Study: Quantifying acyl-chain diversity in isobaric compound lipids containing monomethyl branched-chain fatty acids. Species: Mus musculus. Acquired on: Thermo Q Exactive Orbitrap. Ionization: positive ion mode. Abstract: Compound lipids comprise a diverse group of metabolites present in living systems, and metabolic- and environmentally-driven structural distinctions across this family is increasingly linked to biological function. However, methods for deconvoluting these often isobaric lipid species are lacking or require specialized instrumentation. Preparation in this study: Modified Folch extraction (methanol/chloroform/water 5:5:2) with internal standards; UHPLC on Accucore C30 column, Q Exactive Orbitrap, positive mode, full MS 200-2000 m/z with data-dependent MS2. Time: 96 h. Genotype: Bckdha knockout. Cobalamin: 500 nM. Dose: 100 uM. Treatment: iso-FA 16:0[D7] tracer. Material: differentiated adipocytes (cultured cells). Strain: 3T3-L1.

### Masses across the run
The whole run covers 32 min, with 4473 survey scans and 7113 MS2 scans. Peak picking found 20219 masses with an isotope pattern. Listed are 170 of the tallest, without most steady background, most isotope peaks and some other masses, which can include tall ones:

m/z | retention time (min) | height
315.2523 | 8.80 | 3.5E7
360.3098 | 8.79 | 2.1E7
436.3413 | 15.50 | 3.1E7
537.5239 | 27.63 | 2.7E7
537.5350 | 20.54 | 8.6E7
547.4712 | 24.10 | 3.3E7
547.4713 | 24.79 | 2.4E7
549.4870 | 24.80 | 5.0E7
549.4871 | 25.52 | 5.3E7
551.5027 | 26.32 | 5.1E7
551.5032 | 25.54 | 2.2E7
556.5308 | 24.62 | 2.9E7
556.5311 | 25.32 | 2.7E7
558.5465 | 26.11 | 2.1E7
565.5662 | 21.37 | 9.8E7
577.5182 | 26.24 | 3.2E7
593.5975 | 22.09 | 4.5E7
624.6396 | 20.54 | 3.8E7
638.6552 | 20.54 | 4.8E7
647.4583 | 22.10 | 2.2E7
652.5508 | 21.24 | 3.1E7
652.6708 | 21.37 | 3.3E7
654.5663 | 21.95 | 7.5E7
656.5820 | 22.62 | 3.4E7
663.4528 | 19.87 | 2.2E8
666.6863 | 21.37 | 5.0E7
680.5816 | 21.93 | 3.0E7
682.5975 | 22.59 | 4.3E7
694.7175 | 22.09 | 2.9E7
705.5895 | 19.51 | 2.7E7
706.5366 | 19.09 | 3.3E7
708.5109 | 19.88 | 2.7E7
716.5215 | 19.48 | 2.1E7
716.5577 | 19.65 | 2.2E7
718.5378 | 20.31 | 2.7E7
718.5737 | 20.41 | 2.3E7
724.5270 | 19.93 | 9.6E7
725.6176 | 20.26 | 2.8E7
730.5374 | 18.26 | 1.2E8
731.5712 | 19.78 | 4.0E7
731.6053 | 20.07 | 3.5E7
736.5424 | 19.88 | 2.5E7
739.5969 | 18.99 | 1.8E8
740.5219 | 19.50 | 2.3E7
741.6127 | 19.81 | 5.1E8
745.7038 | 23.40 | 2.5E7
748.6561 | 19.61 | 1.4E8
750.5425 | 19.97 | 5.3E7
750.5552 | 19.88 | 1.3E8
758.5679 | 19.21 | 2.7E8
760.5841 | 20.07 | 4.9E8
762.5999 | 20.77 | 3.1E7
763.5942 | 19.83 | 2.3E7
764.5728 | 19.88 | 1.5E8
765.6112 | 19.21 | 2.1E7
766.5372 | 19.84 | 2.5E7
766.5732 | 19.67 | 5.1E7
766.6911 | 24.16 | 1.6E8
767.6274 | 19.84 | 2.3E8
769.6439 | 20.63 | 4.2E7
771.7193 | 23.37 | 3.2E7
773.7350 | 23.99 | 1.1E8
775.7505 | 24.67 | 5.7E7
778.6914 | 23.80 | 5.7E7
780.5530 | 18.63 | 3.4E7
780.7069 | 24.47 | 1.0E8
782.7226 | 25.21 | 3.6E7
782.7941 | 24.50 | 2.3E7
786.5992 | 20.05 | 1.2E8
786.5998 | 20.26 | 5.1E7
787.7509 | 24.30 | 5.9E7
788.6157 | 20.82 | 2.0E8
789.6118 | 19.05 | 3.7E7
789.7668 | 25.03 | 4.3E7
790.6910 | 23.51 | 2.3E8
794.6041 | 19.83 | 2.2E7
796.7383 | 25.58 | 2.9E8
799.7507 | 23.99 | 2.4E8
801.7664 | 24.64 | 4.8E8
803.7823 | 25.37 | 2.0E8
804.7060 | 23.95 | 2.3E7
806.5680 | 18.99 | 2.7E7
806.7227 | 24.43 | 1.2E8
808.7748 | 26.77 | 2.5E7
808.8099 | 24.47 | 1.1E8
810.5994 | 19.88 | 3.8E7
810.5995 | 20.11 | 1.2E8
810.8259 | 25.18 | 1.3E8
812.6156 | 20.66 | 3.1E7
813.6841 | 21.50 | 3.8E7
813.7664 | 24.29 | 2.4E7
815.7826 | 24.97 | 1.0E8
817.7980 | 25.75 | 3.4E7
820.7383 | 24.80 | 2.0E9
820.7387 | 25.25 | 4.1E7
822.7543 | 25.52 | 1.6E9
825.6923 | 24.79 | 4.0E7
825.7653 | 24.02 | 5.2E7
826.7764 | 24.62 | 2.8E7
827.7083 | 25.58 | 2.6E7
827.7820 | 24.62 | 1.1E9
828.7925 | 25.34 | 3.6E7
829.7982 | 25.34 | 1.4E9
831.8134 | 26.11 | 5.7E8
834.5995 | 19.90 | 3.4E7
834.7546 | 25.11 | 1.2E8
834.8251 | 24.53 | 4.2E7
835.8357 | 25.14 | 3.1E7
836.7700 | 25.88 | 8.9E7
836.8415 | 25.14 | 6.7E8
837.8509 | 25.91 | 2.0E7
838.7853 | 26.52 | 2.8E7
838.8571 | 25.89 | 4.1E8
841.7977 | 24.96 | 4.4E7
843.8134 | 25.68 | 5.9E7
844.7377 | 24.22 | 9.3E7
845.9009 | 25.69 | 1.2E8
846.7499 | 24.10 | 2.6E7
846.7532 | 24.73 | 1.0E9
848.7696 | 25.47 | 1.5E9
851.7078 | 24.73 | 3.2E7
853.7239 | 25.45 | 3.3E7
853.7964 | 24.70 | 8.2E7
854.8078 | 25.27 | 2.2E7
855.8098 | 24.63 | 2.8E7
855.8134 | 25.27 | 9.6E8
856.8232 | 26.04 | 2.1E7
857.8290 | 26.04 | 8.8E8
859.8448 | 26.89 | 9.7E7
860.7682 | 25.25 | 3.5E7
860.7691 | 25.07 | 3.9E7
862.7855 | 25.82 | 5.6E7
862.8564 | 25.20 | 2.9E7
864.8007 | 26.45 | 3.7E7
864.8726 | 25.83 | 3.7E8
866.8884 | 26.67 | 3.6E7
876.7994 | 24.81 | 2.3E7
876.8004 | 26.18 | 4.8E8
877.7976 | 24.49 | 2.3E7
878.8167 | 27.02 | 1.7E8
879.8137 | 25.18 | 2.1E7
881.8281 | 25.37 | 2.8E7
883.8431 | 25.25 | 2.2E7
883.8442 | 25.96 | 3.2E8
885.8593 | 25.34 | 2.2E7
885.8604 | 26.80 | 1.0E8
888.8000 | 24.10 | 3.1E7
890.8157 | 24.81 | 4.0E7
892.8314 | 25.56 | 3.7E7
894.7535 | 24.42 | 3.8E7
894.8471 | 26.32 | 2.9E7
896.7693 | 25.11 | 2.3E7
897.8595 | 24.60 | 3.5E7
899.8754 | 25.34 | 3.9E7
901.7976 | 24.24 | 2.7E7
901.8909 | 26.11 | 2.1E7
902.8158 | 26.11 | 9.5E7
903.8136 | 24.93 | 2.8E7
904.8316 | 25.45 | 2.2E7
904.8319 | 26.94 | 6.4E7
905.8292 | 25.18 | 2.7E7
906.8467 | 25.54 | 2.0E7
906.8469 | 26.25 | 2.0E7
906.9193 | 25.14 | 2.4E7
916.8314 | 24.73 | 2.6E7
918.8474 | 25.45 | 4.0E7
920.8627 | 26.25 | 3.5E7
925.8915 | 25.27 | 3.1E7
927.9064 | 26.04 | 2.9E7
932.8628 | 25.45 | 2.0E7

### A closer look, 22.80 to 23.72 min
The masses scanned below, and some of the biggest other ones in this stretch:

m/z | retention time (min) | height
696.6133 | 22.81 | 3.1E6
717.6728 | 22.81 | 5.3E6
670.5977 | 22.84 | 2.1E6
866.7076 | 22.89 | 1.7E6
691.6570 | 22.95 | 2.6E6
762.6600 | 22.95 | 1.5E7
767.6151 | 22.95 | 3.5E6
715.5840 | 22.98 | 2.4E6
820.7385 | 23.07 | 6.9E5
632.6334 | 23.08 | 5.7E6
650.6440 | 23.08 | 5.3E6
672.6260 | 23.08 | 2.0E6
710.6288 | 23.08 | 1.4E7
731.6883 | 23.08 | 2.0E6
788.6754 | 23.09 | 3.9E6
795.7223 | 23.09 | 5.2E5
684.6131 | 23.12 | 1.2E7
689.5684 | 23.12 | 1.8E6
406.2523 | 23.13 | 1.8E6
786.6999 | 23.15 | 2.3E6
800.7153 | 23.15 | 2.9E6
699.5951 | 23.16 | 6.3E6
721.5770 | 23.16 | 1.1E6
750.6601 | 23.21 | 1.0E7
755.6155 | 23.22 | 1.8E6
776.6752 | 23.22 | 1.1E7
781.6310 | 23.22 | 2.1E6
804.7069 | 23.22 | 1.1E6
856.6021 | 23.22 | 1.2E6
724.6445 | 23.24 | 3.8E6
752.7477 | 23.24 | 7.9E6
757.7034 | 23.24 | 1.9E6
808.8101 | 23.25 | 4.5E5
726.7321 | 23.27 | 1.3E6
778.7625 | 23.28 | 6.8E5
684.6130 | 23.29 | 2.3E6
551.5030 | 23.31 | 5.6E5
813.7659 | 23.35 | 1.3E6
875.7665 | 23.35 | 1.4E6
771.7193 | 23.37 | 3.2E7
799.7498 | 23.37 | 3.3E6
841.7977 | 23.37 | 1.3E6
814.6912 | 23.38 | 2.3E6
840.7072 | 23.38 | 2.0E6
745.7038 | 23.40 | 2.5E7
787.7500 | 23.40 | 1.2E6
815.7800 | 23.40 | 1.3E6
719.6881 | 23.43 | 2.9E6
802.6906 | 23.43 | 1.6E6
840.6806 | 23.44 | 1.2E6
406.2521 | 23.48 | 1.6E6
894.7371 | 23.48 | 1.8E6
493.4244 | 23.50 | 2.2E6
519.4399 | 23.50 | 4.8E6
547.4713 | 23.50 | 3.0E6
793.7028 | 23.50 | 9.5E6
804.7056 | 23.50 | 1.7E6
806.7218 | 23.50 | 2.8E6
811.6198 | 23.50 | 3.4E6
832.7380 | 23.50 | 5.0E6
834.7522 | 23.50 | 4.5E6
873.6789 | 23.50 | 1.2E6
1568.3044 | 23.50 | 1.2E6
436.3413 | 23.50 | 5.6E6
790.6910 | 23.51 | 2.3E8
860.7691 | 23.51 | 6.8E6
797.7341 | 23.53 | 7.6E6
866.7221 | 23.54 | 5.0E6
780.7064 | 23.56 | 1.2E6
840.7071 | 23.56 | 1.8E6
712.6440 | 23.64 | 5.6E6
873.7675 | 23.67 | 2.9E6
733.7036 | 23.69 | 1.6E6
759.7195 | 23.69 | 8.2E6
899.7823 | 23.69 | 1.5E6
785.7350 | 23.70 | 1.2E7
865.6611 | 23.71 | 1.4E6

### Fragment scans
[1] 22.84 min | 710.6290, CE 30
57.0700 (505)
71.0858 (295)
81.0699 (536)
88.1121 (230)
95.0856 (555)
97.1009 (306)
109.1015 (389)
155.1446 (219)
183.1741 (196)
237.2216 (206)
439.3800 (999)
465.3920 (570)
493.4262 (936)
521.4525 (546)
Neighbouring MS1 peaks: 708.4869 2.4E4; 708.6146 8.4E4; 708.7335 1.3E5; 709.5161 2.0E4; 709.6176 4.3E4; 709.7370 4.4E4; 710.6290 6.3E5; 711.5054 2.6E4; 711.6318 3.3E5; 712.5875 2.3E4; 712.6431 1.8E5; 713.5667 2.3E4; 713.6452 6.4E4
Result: Composition C43H84NO6+; not identified further. Likely class: Glycerolipids.
Peak formulas, by exact mass: 57.0700: C4H9+; 71.0858: C5H11+; 81.0699: C6H9+; 95.0856: C7H11+; 97.1009: C7H13+; 109.1015: C8H13+; 183.1741: C12H23O+; 237.2216: C16H29O+; 465.3920: C29H53O4+

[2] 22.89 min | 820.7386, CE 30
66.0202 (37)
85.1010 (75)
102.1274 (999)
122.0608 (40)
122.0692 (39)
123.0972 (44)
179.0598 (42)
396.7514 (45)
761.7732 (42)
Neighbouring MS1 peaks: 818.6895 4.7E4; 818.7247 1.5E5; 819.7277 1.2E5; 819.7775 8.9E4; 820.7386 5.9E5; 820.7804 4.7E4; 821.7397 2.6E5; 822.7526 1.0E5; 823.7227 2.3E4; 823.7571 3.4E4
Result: Best ion formula, uncertain: C51H98NO6+. Likely class: Glycerolipids. A better scan would help confirm this.
Peak formulas, by exact mass: 85.1010: C6H13+

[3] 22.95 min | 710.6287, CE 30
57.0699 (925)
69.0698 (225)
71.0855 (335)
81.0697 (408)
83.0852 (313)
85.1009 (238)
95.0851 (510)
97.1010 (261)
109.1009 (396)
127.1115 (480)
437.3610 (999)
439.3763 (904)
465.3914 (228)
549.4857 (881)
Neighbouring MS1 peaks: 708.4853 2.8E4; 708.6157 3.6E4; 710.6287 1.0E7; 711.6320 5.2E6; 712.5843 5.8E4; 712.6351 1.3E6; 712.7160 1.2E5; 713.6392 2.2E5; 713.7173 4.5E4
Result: triacylglycerol; TG 40:1; C43H80O6; [M+NH4]+. Only the total of carbons and double bonds is known.
Peak formulas, by exact mass: 57.0699: C4H9+; 69.0698: C5H9+; 71.0855: C5H11+; 81.0697: C6H9+; 83.0852: C6H11+; 85.1009: C6H13+; 95.0851: C7H11+; 97.1010: C7H13+; 109.1009: C8H13+; 127.1115: C8H15O+; 437.3610: C27H49O4+; 439.3763: C27H51O4+; 465.3914: C29H53O4+; 549.4857: C35H65O4+ (C8H19NO2 lost)

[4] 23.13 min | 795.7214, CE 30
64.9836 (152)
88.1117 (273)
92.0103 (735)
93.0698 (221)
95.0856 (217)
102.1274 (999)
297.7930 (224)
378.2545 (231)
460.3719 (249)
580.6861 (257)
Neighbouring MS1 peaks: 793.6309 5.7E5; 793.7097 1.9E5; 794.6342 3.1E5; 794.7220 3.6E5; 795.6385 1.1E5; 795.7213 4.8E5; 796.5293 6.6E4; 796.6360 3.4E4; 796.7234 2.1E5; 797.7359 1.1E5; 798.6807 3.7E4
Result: Low-mass fragments fit 102.1274 C6H16N+, 95.0856 C7H11+, 93.0698 C7H9+, 88.1117 C5H14N+.

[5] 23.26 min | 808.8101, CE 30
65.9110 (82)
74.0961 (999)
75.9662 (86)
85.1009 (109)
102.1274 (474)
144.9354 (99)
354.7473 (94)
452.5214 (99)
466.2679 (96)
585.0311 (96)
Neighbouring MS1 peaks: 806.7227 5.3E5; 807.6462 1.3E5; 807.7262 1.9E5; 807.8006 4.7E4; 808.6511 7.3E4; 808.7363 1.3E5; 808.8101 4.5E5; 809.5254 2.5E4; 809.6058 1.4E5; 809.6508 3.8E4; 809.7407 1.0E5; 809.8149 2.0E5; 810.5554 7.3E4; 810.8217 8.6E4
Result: Best ion formula, uncertain: C52H106NO4+.
Peak formulas, by exact mass: 85.1009: C6H13+

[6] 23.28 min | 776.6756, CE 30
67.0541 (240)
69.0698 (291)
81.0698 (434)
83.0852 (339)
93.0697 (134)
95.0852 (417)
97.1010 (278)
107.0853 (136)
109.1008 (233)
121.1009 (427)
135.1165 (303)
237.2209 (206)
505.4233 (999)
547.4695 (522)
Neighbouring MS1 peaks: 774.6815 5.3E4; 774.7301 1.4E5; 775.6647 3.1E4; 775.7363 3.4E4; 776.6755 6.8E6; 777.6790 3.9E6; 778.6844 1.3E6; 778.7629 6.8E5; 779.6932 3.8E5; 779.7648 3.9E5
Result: Level 3: TG 45:3 | C48H86O6 | [M+NH4]+. Sum composition; the individual chains are not resolved.
Peak formulas, by exact mass: 67.0541: C5H7+; 69.0698: C5H9+; 81.0698: C6H9+; 83.0852: C6H11+; 93.0697: C7H9+; 95.0852: C7H11+; 97.1010: C7H13+; 107.0853: C8H11+; 109.1008: C8H13+; 121.1009: C9H13+; 135.1165: C10H15+; 237.2209: C16H29O+; 505.4233: C32H57O4+; 547.4695: C35H63O4+

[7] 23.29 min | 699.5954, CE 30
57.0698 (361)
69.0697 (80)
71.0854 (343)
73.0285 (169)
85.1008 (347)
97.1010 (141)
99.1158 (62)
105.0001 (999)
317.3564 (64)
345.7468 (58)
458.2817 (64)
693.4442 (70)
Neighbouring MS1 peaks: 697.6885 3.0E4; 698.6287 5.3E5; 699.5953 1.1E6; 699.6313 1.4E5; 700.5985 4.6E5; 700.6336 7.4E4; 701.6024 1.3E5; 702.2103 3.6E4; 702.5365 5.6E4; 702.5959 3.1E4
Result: Ion C42H83O5S+, likely [M+H]+ of C42H82O5S; structure open. Likely class: Carboxylic acids and derivatives.
Peak formulas, by exact mass: 57.0698: C4H9+; 69.0697: C5H9+; 71.0854: C5H11+; 73.0285: C3H5O2+; 85.1008: C6H13+; 97.1010: C7H13+; 99.1158: C7H15+; 105.0001: C3H5O2S+

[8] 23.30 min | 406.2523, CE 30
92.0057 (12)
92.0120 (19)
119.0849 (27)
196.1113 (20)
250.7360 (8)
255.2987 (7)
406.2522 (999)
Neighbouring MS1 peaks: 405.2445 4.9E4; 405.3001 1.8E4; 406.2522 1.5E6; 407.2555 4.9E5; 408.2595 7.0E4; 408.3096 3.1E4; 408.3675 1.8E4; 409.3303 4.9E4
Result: Tentatively diAMS, CC(C)(c1ccccc1)c1ccc(Nc2ccc(C(C)(C)c3ccccc3)cc2)cc1 (C30H31N, [M+H]+). A better scan would help confirm this.
Peak formulas, by exact mass: 119.0849: C9H11+; 196.1113: C14H14N+; 406.2522: precursor
Structure candidates for C30H31N [M+H]+, most likely first: diAMS, CC(C)(c1ccccc1)c1ccc(Nc2ccc(C(C)(C)c3ccccc3)cc2)cc1, p=61%; 3-methyl-N,N-bis(4-methylphenyl)-4-(3-phenylpropyl)aniline, Cc1ccc(N(c2ccc(C)cc2)c2ccc(CCCc3ccccc3)c(C)c2)cc1, p=7%; CC(C)(c1ccccc1)c1ccc(Nc2cccc(C(C)(C)c3ccccc3)c2)cc1, p=4%; not listed, p=28%

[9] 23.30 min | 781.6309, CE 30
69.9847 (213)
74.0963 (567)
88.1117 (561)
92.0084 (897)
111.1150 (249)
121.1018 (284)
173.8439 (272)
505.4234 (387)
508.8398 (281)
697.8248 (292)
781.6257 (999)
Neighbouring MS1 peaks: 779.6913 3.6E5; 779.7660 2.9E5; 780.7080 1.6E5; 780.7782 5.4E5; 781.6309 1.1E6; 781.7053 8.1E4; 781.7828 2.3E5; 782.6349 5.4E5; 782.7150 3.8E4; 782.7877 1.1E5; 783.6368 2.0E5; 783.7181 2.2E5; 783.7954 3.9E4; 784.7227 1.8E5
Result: Comes out with scan 6, and together they fit one molecule, C48H86O6, as [M+NH4]+ there and [M+Na]+ here. The ion is then C48H86NaO6+.

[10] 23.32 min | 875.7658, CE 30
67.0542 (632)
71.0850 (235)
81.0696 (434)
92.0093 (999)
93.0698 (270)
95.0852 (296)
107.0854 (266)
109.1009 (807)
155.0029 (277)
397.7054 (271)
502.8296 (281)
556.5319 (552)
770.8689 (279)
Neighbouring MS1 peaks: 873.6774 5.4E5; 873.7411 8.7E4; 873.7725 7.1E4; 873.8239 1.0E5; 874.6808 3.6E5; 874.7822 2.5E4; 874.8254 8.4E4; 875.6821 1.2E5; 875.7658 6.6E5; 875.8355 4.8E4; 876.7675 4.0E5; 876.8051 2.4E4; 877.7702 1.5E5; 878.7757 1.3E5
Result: A weak lead: HexCer 44:0;O3, C50H99NO9, [M+NH4]+.
Peak formulas, by exact mass: 67.0542: C5H7+; 71.0850: C5H11+; 81.0696: C6H9+; 93.0698: C7H9+; 95.0852: C7H11+; 107.0854: C8H11+; 109.1009: C8H13+

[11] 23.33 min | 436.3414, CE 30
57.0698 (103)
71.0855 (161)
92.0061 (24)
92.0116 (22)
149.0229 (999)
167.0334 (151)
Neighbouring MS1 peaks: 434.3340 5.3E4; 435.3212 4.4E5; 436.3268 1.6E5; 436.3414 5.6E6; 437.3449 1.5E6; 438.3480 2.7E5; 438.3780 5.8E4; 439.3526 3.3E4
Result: Ion C26H46NO4+, likely [M+NH4]+ of C26H42O4; structure open. Likely class: Benzene and substituted derivatives.
Peak formulas, by exact mass: 57.0698: C4H9+; 71.0855: C5H11+; 149.0229: C8H5O3+; 167.0334: C8H7O4+
Structure candidates for C26H42O4 [M+NH4]+, most likely first: Dinonyl phthalate, CCCCCCCCCOC(=O)c1ccccc1C(=O)OCCCCCCCCC, p=11%; Octyl decyl phthalate, CCCCCCCCCCOC(=O)c1ccccc1C(=O)OCCCCCCCC, p=5%; 1-O-heptyl 2-O-undecyl benzene-1,2-dicarboxylate, CCCCCCCCCCCOC(=O)c1ccccc1C(=O)OCCCCCCC, p=4%; bis(2-ethylheptyl) benzene-1,2-dicarboxylate, CCCCCC(CC)COC(=O)c1ccccc1C(=O)OCC(CC)CCCCC, p=3%; not listed, p=77%

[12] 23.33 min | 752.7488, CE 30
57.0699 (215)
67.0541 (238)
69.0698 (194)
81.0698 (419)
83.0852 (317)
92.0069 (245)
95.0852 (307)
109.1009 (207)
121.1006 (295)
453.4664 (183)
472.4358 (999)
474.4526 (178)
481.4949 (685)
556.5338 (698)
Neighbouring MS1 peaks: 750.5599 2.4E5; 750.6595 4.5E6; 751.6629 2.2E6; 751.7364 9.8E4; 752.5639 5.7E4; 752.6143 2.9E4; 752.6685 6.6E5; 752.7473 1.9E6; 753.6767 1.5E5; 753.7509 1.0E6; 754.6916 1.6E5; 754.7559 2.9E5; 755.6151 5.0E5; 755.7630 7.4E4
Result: Best ion formula, uncertain: C48H98NO4+.
Peak formulas, by exact mass: 57.0699: C4H9+; 67.0541: C5H7+; 69.0698: C5H9+; 81.0698: C6H9+; 83.0852: C6H11+; 95.0852: C7H11+; 109.1009: C8H13+; 121.1006: C9H13+; 453.4664: C30H61O2+; 472.4358: C28H58NO4+; 481.4949: C32H65O2+

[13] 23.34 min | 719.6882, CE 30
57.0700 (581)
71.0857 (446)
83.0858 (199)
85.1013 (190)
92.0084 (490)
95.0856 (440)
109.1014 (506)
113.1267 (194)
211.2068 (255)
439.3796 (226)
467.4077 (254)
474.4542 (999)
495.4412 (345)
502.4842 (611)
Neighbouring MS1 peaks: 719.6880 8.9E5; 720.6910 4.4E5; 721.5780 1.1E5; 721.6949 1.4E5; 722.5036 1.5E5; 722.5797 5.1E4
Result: Low-mass fragments fit 109.1014 C8H13+, 95.0856 C7H11+, 85.1013 C6H13+, 83.0858 C6H11+, 71.0857 C5H11+, 57.0700 C4H9+.

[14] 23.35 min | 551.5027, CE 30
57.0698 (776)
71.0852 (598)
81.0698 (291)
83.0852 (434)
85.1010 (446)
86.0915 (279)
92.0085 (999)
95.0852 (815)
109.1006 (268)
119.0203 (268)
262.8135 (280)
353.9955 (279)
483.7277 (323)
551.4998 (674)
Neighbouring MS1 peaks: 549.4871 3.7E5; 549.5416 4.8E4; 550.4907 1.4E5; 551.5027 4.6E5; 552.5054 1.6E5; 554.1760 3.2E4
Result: Composition C35H67O4+; not identified further. Likely class: Glycerolipids.
Peak formulas, by exact mass: 57.0698: C4H9+; 71.0852: C5H11+; 81.0698: C6H9+; 83.0852: C6H11+; 85.1010: C6H13+; 95.0852: C7H11+; 109.1006: C8H13+; 551.4998: precursor

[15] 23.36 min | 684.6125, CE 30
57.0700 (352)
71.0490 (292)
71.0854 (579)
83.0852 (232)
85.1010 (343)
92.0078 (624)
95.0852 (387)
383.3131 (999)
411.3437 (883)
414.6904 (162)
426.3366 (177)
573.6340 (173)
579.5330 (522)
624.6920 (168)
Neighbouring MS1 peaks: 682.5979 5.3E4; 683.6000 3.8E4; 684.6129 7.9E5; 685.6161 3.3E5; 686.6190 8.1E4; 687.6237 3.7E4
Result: Composition C41H82NO6+; not identified further.

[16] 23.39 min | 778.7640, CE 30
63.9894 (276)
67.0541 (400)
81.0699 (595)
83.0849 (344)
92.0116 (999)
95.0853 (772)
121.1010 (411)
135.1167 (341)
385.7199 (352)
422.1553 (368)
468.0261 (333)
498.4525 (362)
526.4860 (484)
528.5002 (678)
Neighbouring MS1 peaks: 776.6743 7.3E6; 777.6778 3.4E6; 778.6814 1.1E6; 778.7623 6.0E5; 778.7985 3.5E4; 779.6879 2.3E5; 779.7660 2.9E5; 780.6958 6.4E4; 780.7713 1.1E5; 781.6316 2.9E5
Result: Best ion formula, uncertain: C50H100NO4+. The spectrum may be mixed.

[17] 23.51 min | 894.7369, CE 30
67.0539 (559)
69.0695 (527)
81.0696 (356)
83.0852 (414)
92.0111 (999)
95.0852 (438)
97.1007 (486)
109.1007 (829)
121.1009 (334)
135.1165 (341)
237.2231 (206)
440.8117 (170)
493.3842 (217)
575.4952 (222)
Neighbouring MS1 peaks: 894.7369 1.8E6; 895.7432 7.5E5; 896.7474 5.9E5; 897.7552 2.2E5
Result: Low-mass fragments fit 135.1165 C10H15+, 121.1009 C9H13+, 109.1007 C8H13+, 97.1007 C7H13+, 95.0852 C7H11+, 83.0852 C6H11+, 81.0696 C6H9+, 69.0695 C5H9+, 67.0539 C5H7+.

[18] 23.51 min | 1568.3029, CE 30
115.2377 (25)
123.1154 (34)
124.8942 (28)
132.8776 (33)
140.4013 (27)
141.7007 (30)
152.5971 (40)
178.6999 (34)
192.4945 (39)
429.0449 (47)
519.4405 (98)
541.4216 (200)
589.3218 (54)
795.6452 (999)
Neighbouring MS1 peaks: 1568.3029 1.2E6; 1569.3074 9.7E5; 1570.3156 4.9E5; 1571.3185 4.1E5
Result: Composition C98H176NaO12+; not identified further. Another ion of the same compound would help confirm this. Much of the strong signal is not assigned to this ion.

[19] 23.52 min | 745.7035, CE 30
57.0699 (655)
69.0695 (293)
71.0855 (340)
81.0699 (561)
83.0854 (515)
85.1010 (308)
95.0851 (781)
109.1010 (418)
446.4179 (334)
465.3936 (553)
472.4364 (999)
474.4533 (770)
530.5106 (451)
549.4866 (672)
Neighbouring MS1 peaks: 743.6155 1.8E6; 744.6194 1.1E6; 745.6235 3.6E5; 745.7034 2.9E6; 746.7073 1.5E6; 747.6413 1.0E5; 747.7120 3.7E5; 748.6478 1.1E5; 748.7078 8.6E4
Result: Low-mass fragments fit 109.1010 C8H13+, 95.0851 C7H11+, 85.1010 C6H13+, 83.0854 C6H11+, 81.0699 C6H9+, 71.0855 C5H11+, 69.0695 C5H9+, 57.0699 C4H9+.

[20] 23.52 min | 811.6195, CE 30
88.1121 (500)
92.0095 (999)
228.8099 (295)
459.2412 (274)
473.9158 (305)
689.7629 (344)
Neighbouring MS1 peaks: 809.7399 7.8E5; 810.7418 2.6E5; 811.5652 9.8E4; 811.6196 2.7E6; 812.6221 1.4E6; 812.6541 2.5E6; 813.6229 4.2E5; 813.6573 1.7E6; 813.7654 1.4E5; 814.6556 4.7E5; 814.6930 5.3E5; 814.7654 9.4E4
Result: Best ion formula, uncertain: C49H88KO6+. Another ion of the same compound would help confirm this. Much of the strong signal is not assigned to this ion.

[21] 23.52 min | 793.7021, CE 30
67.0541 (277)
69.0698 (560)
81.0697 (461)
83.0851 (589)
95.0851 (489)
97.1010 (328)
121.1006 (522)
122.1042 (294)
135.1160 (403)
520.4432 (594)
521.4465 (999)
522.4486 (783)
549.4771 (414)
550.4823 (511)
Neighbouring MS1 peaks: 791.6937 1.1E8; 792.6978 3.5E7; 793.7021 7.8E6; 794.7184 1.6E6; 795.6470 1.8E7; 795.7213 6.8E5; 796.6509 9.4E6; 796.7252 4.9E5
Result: Composition C48H93N2O6+; not identified further. Another ion of the same compound would help confirm this.
Peak formulas, by exact mass: 67.0541: C5H7+; 69.0698: C5H9+; 81.0697: C6H9+; 83.0851: C6H11+; 95.0851: C7H11+; 97.1010: C7H13+; 121.1006: C9H13+; 135.1160: C10H15+; 522.4486: C32H60NO4+; 550.4823: C34H64NO4+

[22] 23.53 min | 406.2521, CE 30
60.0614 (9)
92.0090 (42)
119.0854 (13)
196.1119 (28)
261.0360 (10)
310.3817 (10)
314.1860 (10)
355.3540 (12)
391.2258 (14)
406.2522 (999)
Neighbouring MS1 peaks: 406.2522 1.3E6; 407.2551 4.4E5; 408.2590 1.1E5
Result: Best ion formula, uncertain: C30H32N+. A better scan would help confirm this.

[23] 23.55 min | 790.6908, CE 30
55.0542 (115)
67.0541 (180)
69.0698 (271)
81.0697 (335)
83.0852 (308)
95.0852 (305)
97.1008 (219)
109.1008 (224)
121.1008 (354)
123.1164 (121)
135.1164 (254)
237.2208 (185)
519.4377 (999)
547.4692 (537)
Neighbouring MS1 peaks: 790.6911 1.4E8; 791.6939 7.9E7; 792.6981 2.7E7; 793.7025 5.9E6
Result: Comes out with scan 20, and the two masses fit one molecule, C49H88O6, as [M+K]+ there and [M+NH4]+ here. Lipid: TG 46:3 (C49H88O6, [M+NH4]+).
Peak formulas, by exact mass: 55.0542: C4H7+; 67.0541: C5H7+; 69.0698: C5H9+; 81.0697: C6H9+; 83.0852: C6H11+; 95.0852: C7H11+; 97.1008: C7H13+; 109.1008: C8H13+; 121.1008: C9H13+; 123.1164: C9H15+; 135.1164: C10H15+; 237.2208: C16H29O+; 519.4377: C33H59O4+; 547.4692: C35H63O4+

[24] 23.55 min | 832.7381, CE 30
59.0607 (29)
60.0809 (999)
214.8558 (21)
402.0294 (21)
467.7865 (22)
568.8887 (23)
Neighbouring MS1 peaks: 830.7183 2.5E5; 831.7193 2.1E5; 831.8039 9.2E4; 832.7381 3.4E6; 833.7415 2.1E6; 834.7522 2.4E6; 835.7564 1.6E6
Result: Best ion formula, uncertain: C52H98NO6+.

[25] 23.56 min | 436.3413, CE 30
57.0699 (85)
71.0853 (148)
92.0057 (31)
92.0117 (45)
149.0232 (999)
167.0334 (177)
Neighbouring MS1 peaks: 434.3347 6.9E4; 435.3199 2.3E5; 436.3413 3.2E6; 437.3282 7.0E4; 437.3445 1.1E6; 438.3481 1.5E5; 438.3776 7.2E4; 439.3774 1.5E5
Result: Ion C26H46NO4+, likely [M+NH4]+ of C26H42O4; structure open. Likely class: Benzene and substituted derivatives.
Peak formulas, by exact mass: 57.0699: C4H9+; 71.0853: C5H11+; 149.0232: C8H5O3+; 167.0334: C8H7O4+
Structure candidates for C26H42O4 [M+NH4]+, most likely first: Dinonyl phthalate, CCCCCCCCCOC(=O)c1ccccc1C(=O)OCCCCCCCCC, p=11%; Octyl decyl phthalate, CCCCCCCCCCOC(=O)c1ccccc1C(=O)OCCCCCCCC, p=5%; 1-O-heptyl 2-O-undecyl benzene-1,2-dicarboxylate, CCCCCCCCCCCOC(=O)c1ccccc1C(=O)OCCCCCCC, p=4%; bis(2-ethylheptyl) benzene-1,2-dicarboxylate, CCCCCC(CC)COC(=O)c1ccccc1C(=O)OCC(CC)CCCCC, p=3%; not listed, p=77%

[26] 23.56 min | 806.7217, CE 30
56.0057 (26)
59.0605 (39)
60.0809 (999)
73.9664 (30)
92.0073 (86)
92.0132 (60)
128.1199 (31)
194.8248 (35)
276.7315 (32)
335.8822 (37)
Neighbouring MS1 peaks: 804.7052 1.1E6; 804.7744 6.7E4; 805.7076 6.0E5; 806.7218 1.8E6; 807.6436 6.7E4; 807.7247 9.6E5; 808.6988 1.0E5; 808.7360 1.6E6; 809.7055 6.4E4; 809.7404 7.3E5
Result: Best ion formula, uncertain: C50H96NO6+.

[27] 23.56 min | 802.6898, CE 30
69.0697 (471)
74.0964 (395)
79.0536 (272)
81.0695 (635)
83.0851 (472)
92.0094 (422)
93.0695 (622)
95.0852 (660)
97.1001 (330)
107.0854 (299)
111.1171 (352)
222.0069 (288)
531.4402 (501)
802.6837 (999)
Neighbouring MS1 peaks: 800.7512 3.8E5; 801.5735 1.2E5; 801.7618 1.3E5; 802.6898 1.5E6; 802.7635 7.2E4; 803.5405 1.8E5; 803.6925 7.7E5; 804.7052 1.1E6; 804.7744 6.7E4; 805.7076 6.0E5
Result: Best ion formula, uncertain: C48H93NNaO6+. Another ion of the same compound would help confirm this.
Peak formulas, by exact mass: 69.0697: C5H9+; 74.0964: C4H12N+; 79.0536: C6H7+; 81.0695: C6H9+; 83.0851: C6H11+; 92.0094: C3H3NNaO+; 93.0695: C7H9+; 95.0852: C7H11+; 97.1001: C7H13+; 107.0854: C8H11+; 111.1171: C8H15+; 802.6837: precursor

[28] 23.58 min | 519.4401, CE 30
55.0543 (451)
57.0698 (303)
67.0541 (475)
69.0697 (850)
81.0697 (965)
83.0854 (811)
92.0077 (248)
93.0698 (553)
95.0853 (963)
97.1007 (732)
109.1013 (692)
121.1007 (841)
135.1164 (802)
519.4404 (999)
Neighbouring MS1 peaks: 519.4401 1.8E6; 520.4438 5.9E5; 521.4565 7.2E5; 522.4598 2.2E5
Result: Composition C33H59O4+; not identified further. Likely class: Glycerolipids.
Peak formulas, by exact mass: 55.0543: C4H7+; 57.0698: C4H9+; 67.0541: C5H7+; 69.0697: C5H9+; 81.0697: C6H9+; 83.0854: C6H11+; 93.0698: C7H9+; 95.0853: C7H11+; 97.1007: C7H13+; 109.1013: C8H13+; 121.1007: C9H13+; 135.1164: C10H15+; 519.4404: precursor

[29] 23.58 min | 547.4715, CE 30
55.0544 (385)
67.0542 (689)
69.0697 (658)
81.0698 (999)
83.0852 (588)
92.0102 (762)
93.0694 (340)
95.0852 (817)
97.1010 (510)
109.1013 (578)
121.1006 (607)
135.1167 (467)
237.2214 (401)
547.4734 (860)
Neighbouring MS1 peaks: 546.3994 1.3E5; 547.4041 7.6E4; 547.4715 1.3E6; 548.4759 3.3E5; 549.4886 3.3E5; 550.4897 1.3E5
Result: Elutes with scan 23, which has this ion among its fragments, so it may be a piece formed before the scan. From this scan alone: Composition C35H63O4+; not identified further. Likely class: Glycerolipids.
Peak formulas, by exact mass: 55.0544: C4H7+; 67.0542: C5H7+; 69.0697: C5H9+; 81.0698: C6H9+; 83.0852: C6H11+; 93.0694: C7H9+; 95.0852: C7H11+; 97.1010: C7H13+; 109.1013: C8H13+; 121.1006: C9H13+; 135.1167: C10H15+; 237.2214: C16H29O+; 547.4734: precursor

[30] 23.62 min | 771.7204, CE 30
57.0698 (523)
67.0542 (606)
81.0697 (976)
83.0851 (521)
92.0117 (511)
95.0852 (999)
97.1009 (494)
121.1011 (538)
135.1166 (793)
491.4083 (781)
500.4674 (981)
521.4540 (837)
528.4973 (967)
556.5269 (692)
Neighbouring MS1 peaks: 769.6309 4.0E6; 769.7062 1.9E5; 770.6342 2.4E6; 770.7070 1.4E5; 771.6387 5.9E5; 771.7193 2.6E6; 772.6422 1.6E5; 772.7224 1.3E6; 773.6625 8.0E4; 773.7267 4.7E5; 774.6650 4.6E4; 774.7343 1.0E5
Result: Low-mass fragments fit 135.1166 C10H15+, 121.1011 C9H13+, 97.1009 C7H13+, 95.0852 C7H11+, 83.0851 C6H11+, 81.0697 C6H9+, 67.0542 C5H7+, 57.0698 C4H9+.

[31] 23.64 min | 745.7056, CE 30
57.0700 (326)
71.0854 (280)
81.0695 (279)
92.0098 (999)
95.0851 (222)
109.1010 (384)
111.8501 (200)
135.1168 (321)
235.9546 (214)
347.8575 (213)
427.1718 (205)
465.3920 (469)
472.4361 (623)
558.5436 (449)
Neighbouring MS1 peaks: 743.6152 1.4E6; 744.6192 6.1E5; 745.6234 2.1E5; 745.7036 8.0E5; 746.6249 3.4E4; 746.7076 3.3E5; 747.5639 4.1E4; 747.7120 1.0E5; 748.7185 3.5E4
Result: Best ion formula, uncertain: C49H93O4+.
Peak formulas, by exact mass: 57.0700: C4H9+; 71.0854: C5H11+; 81.0695: C6H9+; 95.0851: C7H11+; 109.1010: C8H13+; 135.1168: C10H15+; 465.3920: C29H53O4+

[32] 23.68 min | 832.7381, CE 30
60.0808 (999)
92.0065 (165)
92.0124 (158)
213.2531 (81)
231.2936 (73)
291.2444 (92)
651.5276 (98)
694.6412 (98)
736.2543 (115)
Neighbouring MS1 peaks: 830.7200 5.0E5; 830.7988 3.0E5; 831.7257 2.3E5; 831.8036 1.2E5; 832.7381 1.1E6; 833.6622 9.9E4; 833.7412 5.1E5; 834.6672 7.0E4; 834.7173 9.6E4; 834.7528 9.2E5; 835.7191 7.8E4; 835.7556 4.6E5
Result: Best ion formula, uncertain: C52H98NO6+. A better scan would help confirm this.

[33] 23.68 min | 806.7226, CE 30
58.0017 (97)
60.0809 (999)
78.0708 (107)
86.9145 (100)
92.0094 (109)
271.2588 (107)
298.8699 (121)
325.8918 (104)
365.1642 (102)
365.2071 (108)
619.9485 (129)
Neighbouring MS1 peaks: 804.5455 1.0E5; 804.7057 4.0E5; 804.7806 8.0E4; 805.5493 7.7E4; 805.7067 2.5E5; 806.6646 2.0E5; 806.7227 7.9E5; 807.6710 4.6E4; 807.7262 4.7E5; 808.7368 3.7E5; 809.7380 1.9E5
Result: Best ion formula, uncertain: C50H96NO6+.

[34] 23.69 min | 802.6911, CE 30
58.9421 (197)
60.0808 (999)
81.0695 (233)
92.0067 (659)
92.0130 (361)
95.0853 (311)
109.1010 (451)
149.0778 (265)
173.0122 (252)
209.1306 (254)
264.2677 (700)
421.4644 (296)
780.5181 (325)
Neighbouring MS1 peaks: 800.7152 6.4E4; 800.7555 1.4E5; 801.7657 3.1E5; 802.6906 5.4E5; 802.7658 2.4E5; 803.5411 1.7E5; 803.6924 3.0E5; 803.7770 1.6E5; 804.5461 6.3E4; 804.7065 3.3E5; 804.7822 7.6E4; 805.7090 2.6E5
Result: Best ion formula, uncertain: C50H92NO6+.
Peak formulas, by exact mass: 81.0695: C6H9+; 95.0853: C7H11+; 109.1010: C8H13+; 264.2677: C18H34N+

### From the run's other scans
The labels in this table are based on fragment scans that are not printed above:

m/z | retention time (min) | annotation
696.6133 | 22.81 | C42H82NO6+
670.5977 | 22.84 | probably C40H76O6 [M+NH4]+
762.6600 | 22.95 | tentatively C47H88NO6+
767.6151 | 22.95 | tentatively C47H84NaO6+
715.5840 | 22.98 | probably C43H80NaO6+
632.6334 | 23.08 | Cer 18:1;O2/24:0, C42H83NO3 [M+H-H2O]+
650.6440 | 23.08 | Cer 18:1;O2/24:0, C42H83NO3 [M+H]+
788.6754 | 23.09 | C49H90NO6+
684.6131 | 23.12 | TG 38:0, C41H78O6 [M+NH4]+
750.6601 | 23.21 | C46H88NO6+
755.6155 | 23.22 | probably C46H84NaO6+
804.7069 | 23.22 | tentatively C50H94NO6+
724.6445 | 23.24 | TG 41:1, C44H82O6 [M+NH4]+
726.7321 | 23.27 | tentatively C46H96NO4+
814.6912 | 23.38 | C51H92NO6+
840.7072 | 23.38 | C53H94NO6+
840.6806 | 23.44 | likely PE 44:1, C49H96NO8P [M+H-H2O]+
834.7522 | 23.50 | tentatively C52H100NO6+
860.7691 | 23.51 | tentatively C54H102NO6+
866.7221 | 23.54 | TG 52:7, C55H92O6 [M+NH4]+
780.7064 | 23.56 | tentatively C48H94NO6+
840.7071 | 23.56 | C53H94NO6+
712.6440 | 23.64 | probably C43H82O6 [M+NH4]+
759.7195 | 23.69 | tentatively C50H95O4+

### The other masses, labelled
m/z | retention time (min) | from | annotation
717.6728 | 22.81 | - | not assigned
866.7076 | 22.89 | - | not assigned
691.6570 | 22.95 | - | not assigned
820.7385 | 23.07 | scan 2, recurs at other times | tentatively C51H98NO6+ (perhaps background, or a peak's tail)
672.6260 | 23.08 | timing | probably [M+Na]+ of the molecule that gives 650.6440 (Cer 18:1;O2/24:0)
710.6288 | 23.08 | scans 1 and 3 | TG 40:1, C43H80O6 [M+NH4]+
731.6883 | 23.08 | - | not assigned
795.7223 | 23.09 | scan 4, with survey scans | probably an isotope peak of 794.7218
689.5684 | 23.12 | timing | probably [M+Na]+ of the molecule that gives 684.6131 (TG 38:0)
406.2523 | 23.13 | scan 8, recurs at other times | tentatively diAMS, C30H31N [M+H]+, usually a lab contaminant (perhaps background, or a peak's tail)
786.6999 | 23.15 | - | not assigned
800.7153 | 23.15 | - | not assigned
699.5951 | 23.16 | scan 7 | probably C42H82O5S [M+H]+
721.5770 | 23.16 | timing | probably [M+Na]+ of the molecule that gives 699.5951 (C42H82O5S)
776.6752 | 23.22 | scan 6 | TG 45:3, C48H86O6 [M+NH4]+
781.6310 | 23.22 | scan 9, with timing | probably [M+Na]+ of the molecule that gives 776.6752 (TG 45:3)
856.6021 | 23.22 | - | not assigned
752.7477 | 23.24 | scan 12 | tentatively C48H98NO4+
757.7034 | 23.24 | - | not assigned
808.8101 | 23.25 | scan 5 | tentatively C52H106NO4+
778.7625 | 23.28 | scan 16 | tentatively C50H100NO4+ (the spectrum may be mixed)
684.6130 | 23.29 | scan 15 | probably C41H82NO6+
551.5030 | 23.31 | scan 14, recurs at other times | C35H67O4+ (perhaps background, or a peak's tail)
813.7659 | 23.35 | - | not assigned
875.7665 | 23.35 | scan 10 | tentatively HexCer 44:0;O3, C50H99NO9 [M+NH4]+
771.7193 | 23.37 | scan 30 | not assigned
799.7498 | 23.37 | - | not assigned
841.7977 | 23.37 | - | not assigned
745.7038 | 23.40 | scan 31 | tentatively C49H93O4+
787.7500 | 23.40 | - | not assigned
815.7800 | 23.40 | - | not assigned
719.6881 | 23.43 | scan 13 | not assigned
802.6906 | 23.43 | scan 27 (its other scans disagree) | tentatively C48H93NNaO6+
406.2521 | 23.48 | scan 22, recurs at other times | tentatively C30H32N+ (perhaps background, or a peak's tail)
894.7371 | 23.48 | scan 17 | not assigned
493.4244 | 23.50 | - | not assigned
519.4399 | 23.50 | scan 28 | C33H59O4+
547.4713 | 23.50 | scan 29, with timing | C35H63O4+, probably an in-source fragment of the molecule that gives 790.6910 (TG 46:3)
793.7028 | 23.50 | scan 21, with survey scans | probably an isotope peak of 790.6910, and not the ion that its scan alone suggests
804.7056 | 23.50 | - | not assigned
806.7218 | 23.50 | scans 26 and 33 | tentatively C50H96NO6+
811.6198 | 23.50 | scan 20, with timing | probably [M+K]+ of the molecule that gives 790.6910 (TG 46:3)
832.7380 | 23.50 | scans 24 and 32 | tentatively C52H98NO6+
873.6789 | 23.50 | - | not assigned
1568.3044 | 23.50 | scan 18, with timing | probably [2M+Na]+ of the molecule that gives 790.6910 (TG 46:3)
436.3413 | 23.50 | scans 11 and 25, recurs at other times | probably C26H42O4 [M+NH4]+ (perhaps background, or a peak's tail)
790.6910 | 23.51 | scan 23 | TG 46:3, C49H88O6 [M+NH4]+
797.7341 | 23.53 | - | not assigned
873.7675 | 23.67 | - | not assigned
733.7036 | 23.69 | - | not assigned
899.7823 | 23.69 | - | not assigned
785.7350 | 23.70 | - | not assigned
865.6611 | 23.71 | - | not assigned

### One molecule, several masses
- At 23.08 min, 2 masses probably come from one molecule, Cer 18:1;O2/24:0 (C42H83NO3): 650.6440 [M+H]+ and 672.6260 [M+Na]+.
- At 23.12 min, 2 masses probably come from one molecule, TG 38:0 (C41H78O6): 684.6131 [M+NH4]+ and 689.5684 [M+Na]+.
- At 23.16 min, 2 masses probably come from one molecule, C42H82O5S: 699.5951 [M+H]+ and 721.5770 [M+Na]+.
- At 23.22 min, 2 masses probably come from one molecule, TG 45:3 (C48H86O6): 776.6752 [M+NH4]+ and 781.6310 [M+Na]+.
- At 23.51 min, 4 masses probably come from one molecule, TG 46:3 (C49H88O6): 790.6910 [M+NH4]+, 811.6198 [M+K]+, 1568.3044 [2M+Na]+ and 547.4713 fragment.